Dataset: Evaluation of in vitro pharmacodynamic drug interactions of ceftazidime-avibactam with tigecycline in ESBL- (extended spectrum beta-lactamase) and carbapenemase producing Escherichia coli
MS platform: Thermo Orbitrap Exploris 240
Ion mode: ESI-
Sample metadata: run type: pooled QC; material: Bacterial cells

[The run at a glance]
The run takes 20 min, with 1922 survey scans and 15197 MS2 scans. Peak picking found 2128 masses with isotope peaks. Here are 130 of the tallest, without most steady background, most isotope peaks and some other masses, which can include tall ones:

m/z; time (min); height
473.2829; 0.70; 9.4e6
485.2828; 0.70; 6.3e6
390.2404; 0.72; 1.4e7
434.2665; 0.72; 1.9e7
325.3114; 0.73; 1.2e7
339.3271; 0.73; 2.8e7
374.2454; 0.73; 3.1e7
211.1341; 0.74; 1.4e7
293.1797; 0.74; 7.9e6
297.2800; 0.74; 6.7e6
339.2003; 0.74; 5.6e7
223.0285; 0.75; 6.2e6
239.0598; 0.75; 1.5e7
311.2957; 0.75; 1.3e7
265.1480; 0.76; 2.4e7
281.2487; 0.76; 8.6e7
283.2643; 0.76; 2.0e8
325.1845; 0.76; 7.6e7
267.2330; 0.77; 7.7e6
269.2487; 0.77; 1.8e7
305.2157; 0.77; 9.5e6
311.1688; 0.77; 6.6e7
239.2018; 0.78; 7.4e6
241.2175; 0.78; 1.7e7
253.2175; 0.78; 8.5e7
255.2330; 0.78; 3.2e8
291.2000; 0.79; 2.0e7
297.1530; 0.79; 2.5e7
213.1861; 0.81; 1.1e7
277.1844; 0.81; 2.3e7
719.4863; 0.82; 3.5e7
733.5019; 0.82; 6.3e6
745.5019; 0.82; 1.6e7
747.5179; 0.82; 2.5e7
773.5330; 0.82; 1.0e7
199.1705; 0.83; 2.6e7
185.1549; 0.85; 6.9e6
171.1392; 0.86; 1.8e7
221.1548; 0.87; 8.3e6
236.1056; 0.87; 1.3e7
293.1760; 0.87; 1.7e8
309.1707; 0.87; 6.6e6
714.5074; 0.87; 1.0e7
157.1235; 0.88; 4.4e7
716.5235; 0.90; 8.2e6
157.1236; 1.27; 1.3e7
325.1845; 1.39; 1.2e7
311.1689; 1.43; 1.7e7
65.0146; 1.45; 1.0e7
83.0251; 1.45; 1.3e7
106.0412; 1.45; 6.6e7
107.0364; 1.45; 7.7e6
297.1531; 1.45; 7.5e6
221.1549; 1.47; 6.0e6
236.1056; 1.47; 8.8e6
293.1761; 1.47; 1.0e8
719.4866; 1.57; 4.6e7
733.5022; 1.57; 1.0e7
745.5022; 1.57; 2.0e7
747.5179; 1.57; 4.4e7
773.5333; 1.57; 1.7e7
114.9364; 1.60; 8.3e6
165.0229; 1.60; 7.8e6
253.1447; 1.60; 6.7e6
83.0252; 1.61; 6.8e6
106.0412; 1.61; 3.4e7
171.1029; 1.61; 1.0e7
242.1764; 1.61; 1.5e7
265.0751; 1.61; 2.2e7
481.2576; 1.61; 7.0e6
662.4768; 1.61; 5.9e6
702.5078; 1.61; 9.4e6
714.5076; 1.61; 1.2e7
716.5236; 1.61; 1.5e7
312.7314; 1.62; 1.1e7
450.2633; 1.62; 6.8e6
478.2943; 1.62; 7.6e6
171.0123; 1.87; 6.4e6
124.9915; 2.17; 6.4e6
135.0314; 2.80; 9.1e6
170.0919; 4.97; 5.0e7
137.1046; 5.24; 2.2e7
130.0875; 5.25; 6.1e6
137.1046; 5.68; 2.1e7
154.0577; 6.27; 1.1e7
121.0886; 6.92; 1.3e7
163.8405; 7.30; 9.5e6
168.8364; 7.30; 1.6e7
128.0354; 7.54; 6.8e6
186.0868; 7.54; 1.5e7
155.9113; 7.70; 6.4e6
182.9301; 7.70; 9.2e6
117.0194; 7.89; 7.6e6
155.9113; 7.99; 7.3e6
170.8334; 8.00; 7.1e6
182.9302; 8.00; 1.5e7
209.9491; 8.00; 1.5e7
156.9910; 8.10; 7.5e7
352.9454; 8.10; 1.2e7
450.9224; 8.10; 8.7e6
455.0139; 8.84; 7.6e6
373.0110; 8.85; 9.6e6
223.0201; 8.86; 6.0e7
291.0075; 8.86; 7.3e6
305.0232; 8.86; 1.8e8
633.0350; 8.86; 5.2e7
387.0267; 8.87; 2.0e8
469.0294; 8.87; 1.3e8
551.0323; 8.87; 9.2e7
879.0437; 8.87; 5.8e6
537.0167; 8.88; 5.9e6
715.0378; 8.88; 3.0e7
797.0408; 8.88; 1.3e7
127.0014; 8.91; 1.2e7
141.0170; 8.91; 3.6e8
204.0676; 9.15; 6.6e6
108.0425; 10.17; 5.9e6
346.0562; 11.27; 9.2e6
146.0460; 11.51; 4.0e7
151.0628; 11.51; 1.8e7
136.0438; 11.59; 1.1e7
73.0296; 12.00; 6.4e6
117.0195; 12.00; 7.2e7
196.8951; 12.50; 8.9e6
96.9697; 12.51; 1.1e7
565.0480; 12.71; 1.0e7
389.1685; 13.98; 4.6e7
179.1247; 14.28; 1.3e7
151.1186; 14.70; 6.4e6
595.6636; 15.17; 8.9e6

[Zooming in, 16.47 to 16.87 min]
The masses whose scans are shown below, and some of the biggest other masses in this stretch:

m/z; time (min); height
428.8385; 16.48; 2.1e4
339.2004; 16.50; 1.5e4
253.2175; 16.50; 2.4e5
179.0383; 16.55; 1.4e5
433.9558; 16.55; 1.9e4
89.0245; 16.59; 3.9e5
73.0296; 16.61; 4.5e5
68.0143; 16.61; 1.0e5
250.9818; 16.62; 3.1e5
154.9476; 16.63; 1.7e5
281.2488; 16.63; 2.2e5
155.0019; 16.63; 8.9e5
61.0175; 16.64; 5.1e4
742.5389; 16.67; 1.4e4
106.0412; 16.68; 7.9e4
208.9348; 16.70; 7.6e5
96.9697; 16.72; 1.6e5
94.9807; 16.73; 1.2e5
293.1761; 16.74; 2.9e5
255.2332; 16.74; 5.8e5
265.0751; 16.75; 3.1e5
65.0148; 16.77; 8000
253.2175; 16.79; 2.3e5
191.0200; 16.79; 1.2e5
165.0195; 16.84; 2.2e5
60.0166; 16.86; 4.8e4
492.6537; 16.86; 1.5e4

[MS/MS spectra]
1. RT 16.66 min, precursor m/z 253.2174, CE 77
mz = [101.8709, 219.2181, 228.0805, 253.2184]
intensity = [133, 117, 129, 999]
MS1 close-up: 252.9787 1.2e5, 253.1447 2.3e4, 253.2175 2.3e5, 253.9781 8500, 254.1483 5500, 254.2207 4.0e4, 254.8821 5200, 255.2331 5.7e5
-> Ion formula C16H29O2-; adduct and structure open.

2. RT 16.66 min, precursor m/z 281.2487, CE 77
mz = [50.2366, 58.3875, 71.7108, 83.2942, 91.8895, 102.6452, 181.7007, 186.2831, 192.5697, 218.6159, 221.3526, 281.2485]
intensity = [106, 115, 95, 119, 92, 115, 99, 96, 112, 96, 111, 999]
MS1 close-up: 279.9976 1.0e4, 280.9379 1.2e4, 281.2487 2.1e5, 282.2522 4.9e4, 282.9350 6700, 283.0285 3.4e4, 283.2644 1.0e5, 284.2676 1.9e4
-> Tentative composition C18H33O2-. A better scan would help confirm this.

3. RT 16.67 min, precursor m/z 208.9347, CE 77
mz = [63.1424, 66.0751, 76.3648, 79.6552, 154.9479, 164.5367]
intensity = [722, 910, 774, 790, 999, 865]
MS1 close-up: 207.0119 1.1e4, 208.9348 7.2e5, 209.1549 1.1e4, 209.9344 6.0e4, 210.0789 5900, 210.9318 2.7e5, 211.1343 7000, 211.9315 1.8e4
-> Tentative composition C5H3Cl2N2OS-. A better scan would help confirm this. Much of the strong signal is not assigned to this ion.

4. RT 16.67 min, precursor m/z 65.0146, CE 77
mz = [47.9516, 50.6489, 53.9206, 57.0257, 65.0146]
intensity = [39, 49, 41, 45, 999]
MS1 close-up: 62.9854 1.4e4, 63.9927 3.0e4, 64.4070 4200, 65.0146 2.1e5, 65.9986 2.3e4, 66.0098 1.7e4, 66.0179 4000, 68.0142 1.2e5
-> Ion C3HN2-, likely [M-H]- of C3H2N2; structure open.

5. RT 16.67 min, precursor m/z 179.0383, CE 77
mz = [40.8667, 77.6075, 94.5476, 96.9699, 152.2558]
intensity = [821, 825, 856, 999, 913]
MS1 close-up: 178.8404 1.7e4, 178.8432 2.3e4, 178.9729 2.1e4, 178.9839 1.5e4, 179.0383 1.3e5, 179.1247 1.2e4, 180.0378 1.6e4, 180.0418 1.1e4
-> Tentative composition C6H11O4S-. A better scan would help confirm this. Much of the strong signal is not assigned to this ion.

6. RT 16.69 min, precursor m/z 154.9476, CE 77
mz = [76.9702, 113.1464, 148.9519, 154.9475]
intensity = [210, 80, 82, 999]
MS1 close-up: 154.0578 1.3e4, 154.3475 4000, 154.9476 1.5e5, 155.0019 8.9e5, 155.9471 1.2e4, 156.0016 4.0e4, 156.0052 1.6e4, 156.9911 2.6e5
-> Tentative composition C2H3O4S2-. A better scan would help confirm this. The spectrum may be mixed.
Assigned peaks:
154.9475 C2H3O4S2- precursor
76.9702 CHO2S- loss of CH2O2S

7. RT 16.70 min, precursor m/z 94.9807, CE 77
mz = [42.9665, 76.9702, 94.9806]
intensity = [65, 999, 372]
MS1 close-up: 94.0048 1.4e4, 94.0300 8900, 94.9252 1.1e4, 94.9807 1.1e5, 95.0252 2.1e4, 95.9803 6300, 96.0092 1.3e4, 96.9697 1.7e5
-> Ion formula CH3O3S-; adduct and structure open. A better scan would help confirm this.
Structure candidates for CH4O3S [M-H]-, most likely first:
Methanesulfonic acid, CS(=O)(=O)O 24%
C=S(=O)(O)O 4%
none of these 72%
Assigned peaks:
94.9806 CH3O3S- precursor
76.9702 CHO2S- loss of H2O

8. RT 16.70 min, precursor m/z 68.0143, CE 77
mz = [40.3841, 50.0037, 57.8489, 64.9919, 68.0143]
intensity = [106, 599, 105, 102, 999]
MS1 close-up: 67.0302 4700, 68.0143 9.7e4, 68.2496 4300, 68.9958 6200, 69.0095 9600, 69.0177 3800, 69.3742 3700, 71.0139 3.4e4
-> Ion C3H2NO-, likely [M-H]- of C3H3NO; structure open. A better scan would help confirm this.
Assigned peaks:
68.0143 C3H2NO- precursor
50.0037 C3N- loss of H2O

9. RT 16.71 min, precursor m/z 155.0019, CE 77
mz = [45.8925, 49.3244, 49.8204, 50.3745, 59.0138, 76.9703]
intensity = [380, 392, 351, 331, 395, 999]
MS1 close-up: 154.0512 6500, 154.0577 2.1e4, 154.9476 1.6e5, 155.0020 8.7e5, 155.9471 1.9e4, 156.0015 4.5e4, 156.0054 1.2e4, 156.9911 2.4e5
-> Tentative composition C3H7O5S-.

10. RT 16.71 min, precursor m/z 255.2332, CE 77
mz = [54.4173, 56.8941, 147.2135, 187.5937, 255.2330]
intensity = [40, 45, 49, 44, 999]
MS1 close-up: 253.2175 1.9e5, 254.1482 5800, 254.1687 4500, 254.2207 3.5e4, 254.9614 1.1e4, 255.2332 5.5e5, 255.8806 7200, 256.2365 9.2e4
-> Ion formula C16H31O2-; adduct and structure open. A better scan would help confirm this.

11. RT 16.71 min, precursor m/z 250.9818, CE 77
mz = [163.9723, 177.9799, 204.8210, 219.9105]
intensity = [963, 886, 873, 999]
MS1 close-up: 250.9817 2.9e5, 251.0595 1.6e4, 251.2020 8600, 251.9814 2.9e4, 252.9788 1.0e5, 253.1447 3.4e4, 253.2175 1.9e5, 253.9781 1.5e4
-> Reads as inorganic or metal-containing ion.

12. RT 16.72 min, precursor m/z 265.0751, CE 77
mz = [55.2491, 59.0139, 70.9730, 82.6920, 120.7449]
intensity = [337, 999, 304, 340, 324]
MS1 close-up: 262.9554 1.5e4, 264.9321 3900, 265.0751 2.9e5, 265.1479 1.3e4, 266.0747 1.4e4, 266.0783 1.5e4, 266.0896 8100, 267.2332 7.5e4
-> Ion formula C10H17O6S-; adduct and structure open. A better scan would help confirm this. Much of the strong signal is not assigned to this ion.

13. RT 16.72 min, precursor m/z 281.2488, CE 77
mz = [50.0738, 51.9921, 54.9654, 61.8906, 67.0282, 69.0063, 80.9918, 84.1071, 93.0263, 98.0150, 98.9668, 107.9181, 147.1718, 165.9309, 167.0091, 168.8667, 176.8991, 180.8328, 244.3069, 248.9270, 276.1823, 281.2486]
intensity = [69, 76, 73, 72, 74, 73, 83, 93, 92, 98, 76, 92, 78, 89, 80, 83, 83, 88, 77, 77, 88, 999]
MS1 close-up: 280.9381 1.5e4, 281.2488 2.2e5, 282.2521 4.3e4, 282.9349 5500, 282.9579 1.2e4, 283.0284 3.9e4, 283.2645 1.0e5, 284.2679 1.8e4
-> Tentative composition C18H33O2-.

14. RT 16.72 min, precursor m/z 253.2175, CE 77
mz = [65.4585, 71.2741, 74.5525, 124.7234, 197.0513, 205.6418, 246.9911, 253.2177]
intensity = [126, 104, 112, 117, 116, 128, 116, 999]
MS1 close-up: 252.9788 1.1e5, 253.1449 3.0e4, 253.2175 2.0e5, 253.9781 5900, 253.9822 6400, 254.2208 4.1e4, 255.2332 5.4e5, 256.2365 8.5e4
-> Tentative composition C16H29O2-. A better scan would help confirm this.

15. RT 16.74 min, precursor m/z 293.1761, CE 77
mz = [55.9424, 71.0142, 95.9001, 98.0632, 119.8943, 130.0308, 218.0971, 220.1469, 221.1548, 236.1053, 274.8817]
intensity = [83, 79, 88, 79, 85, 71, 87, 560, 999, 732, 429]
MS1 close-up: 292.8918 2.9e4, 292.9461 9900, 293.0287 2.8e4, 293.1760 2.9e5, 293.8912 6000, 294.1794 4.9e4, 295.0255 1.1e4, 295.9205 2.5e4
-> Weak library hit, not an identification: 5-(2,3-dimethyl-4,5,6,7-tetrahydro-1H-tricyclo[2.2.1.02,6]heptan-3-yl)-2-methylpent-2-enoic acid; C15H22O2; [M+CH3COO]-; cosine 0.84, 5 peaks. Formula candidates: C17H25O4- 0.89. Assuming C17H25O4-: assigned ions: 221.1548 C14H21O2-, 71.0142 C3H3O2-.

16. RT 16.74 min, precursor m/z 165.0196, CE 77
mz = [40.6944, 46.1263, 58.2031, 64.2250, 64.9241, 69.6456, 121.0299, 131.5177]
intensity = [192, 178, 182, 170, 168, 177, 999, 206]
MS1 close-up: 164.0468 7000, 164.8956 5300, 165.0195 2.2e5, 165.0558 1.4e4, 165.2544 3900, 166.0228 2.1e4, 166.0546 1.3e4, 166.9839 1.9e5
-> Ion formula C8H5O4-; adduct and structure open. A better scan would help confirm this. Much of the strong signal is not assigned to this ion.

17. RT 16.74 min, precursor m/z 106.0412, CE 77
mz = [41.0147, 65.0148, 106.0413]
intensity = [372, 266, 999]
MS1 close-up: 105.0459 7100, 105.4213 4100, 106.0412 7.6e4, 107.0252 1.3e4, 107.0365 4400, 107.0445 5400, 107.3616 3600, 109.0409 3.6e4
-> Ion C5H4N3-, likely [M-H]- of C5H5N3; structure open.
Structure candidates for C5H5N3 [M-H]-, most likely first:
5-ethynyl-1H-imidazol-2-amine, C#Cc1cnc(N)[nH]1 10%
CC(CC#N)=NC#N (in silico) 4%
none of these 86%
Assigned peaks:
106.0413 C5H4N3- precursor
65.0148 C3HN2- loss of C2H3N

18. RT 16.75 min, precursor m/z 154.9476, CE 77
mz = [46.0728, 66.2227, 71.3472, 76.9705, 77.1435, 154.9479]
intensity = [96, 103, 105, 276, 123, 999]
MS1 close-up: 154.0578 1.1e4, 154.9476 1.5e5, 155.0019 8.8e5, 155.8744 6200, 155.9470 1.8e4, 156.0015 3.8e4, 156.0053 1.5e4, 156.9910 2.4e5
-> Tentative composition C2H3O4S2-. A better scan would help confirm this. The spectrum may be mixed.

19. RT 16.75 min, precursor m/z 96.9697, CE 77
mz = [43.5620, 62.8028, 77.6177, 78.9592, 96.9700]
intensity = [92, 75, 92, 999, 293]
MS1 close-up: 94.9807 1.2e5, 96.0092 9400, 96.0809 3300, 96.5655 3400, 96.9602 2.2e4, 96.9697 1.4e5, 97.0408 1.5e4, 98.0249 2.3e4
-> Tentative composition CH2ClO3-. A better scan would help confirm this.
Structure candidates for CH3ClO3 [M-H]-, most likely first:
chloromethanetriol, OC(O)(O)Cl 21%
none of these 79%
Assigned peaks:
96.9700 CH2ClO3- precursor
78.9592 CClO2- loss of H2O

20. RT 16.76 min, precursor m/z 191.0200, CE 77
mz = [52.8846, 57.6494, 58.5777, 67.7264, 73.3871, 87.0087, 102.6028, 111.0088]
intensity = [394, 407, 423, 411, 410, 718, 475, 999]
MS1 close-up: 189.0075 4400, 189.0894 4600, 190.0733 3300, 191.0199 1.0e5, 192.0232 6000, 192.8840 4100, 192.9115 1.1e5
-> Likely Citric acid, O=C(O)CC(O)(CC(=O)O)C(=O)O (C6H8O7, [M-H]-). Much of the strong signal is not assigned to this ion.

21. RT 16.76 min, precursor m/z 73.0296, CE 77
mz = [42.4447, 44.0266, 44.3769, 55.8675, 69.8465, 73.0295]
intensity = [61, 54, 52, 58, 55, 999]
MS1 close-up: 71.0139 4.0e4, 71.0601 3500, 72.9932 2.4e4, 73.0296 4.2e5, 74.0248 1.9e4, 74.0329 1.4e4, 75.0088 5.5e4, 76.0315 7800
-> Tentative composition C3H5O2-. A better scan would help confirm this.

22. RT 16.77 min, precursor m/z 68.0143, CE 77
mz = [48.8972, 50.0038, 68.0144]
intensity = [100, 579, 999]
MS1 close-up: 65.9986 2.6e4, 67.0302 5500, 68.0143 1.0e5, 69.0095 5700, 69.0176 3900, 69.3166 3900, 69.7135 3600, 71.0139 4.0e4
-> Ion C3H2NO-, likely [M-H]- of C3H3NO; structure open. A better scan would help confirm this.
Assigned peaks:
68.0144 C3H2NO- precursor
50.0038 C3N- loss of H2O

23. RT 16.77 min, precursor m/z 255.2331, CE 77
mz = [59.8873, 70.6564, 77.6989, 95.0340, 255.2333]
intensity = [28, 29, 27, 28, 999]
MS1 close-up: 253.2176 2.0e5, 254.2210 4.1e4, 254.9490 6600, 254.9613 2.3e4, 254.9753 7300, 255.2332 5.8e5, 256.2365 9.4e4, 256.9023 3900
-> Ion formula C16H31O2-; adduct and structure open. A better scan would help confirm this.

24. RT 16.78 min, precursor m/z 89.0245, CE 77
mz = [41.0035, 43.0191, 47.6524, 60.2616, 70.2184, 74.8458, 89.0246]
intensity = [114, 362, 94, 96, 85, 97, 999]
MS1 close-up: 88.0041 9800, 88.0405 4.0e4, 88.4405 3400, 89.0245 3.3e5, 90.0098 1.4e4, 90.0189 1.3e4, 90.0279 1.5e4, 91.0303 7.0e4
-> Ion formula C3H5O3-; adduct and structure open.
Assigned peaks:
89.0246 C3H5O3- precursor
43.0191 C2H3O- loss of CH2O2
41.0035 C2HO- loss of CH4O2

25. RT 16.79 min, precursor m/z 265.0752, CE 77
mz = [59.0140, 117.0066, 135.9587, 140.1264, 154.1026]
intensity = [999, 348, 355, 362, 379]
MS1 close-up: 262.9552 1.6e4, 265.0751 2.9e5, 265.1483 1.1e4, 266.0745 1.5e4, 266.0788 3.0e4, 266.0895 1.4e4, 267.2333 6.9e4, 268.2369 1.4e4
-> Ion formula C10H17O6S-; adduct and structure open. A better scan would help confirm this.

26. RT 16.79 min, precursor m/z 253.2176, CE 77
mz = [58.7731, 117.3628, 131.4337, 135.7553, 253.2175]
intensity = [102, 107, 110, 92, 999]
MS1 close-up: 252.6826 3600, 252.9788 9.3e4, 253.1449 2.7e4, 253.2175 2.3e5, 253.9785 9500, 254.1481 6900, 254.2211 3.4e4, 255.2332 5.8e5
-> Ion formula C16H29O2-; adduct and structure open. A better scan would help confirm this.

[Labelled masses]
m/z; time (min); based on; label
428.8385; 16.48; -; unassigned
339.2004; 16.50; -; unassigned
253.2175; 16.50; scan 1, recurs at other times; probably C16H29O2- (perhaps background, or a peak's tail)
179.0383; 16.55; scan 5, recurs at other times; tentatively C6H11O4S- (the spectrum may be mixed) (perhaps background, or a peak's tail)
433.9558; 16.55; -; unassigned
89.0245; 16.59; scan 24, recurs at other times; C3H5O3- (perhaps background, or a peak's tail)
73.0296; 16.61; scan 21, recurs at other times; tentatively C3H5O2- (perhaps background, or a peak's tail)
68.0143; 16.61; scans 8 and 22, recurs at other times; probably C3H3NO [M-H]- (perhaps background, or a peak's tail)
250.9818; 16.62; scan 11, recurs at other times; probably an inorganic or metal-containing ion (perhaps background, or a peak's tail)
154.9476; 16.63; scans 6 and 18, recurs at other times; tentatively C2H3O4S2- (the spectrum may be mixed) (perhaps background, or a peak's tail)
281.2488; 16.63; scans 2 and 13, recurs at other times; tentatively C18H33O2- (perhaps background, or a peak's tail)
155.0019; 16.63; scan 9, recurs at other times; tentatively C3H7O5S- (perhaps background, or a peak's tail)
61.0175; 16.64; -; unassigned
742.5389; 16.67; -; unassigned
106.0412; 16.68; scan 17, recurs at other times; probably C5H5N3 [M-H]- (perhaps background, or a peak's tail)
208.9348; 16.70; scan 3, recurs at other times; tentatively C5H3Cl2N2OS- (the spectrum may be mixed) (perhaps background, or a peak's tail)
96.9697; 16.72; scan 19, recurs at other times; tentatively CH2ClO3- (perhaps background, or a peak's tail)
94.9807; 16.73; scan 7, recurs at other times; probably CH3O3S- (perhaps background, or a peak's tail)
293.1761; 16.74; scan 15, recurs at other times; unassigned (perhaps background, or a peak's tail)
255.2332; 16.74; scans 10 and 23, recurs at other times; probably C16H31O2- (perhaps background, or a peak's tail)
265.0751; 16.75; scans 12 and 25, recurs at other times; probably C10H17O6S- (the spectrum may be mixed) (perhaps background, or a peak's tail)
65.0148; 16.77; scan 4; probably C3H2N2 [M-H]-
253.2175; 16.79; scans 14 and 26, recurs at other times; tentatively C16H29O2- (perhaps background, or a peak's tail)
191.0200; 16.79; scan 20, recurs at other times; likely Citric acid, C6H8O7 [M-H]- (the spectrum may be mixed) (perhaps background, or a peak's tail)
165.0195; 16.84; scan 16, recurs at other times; probably C8H5O4- (the spectrum may be mixed) (perhaps background, or a peak's tail)
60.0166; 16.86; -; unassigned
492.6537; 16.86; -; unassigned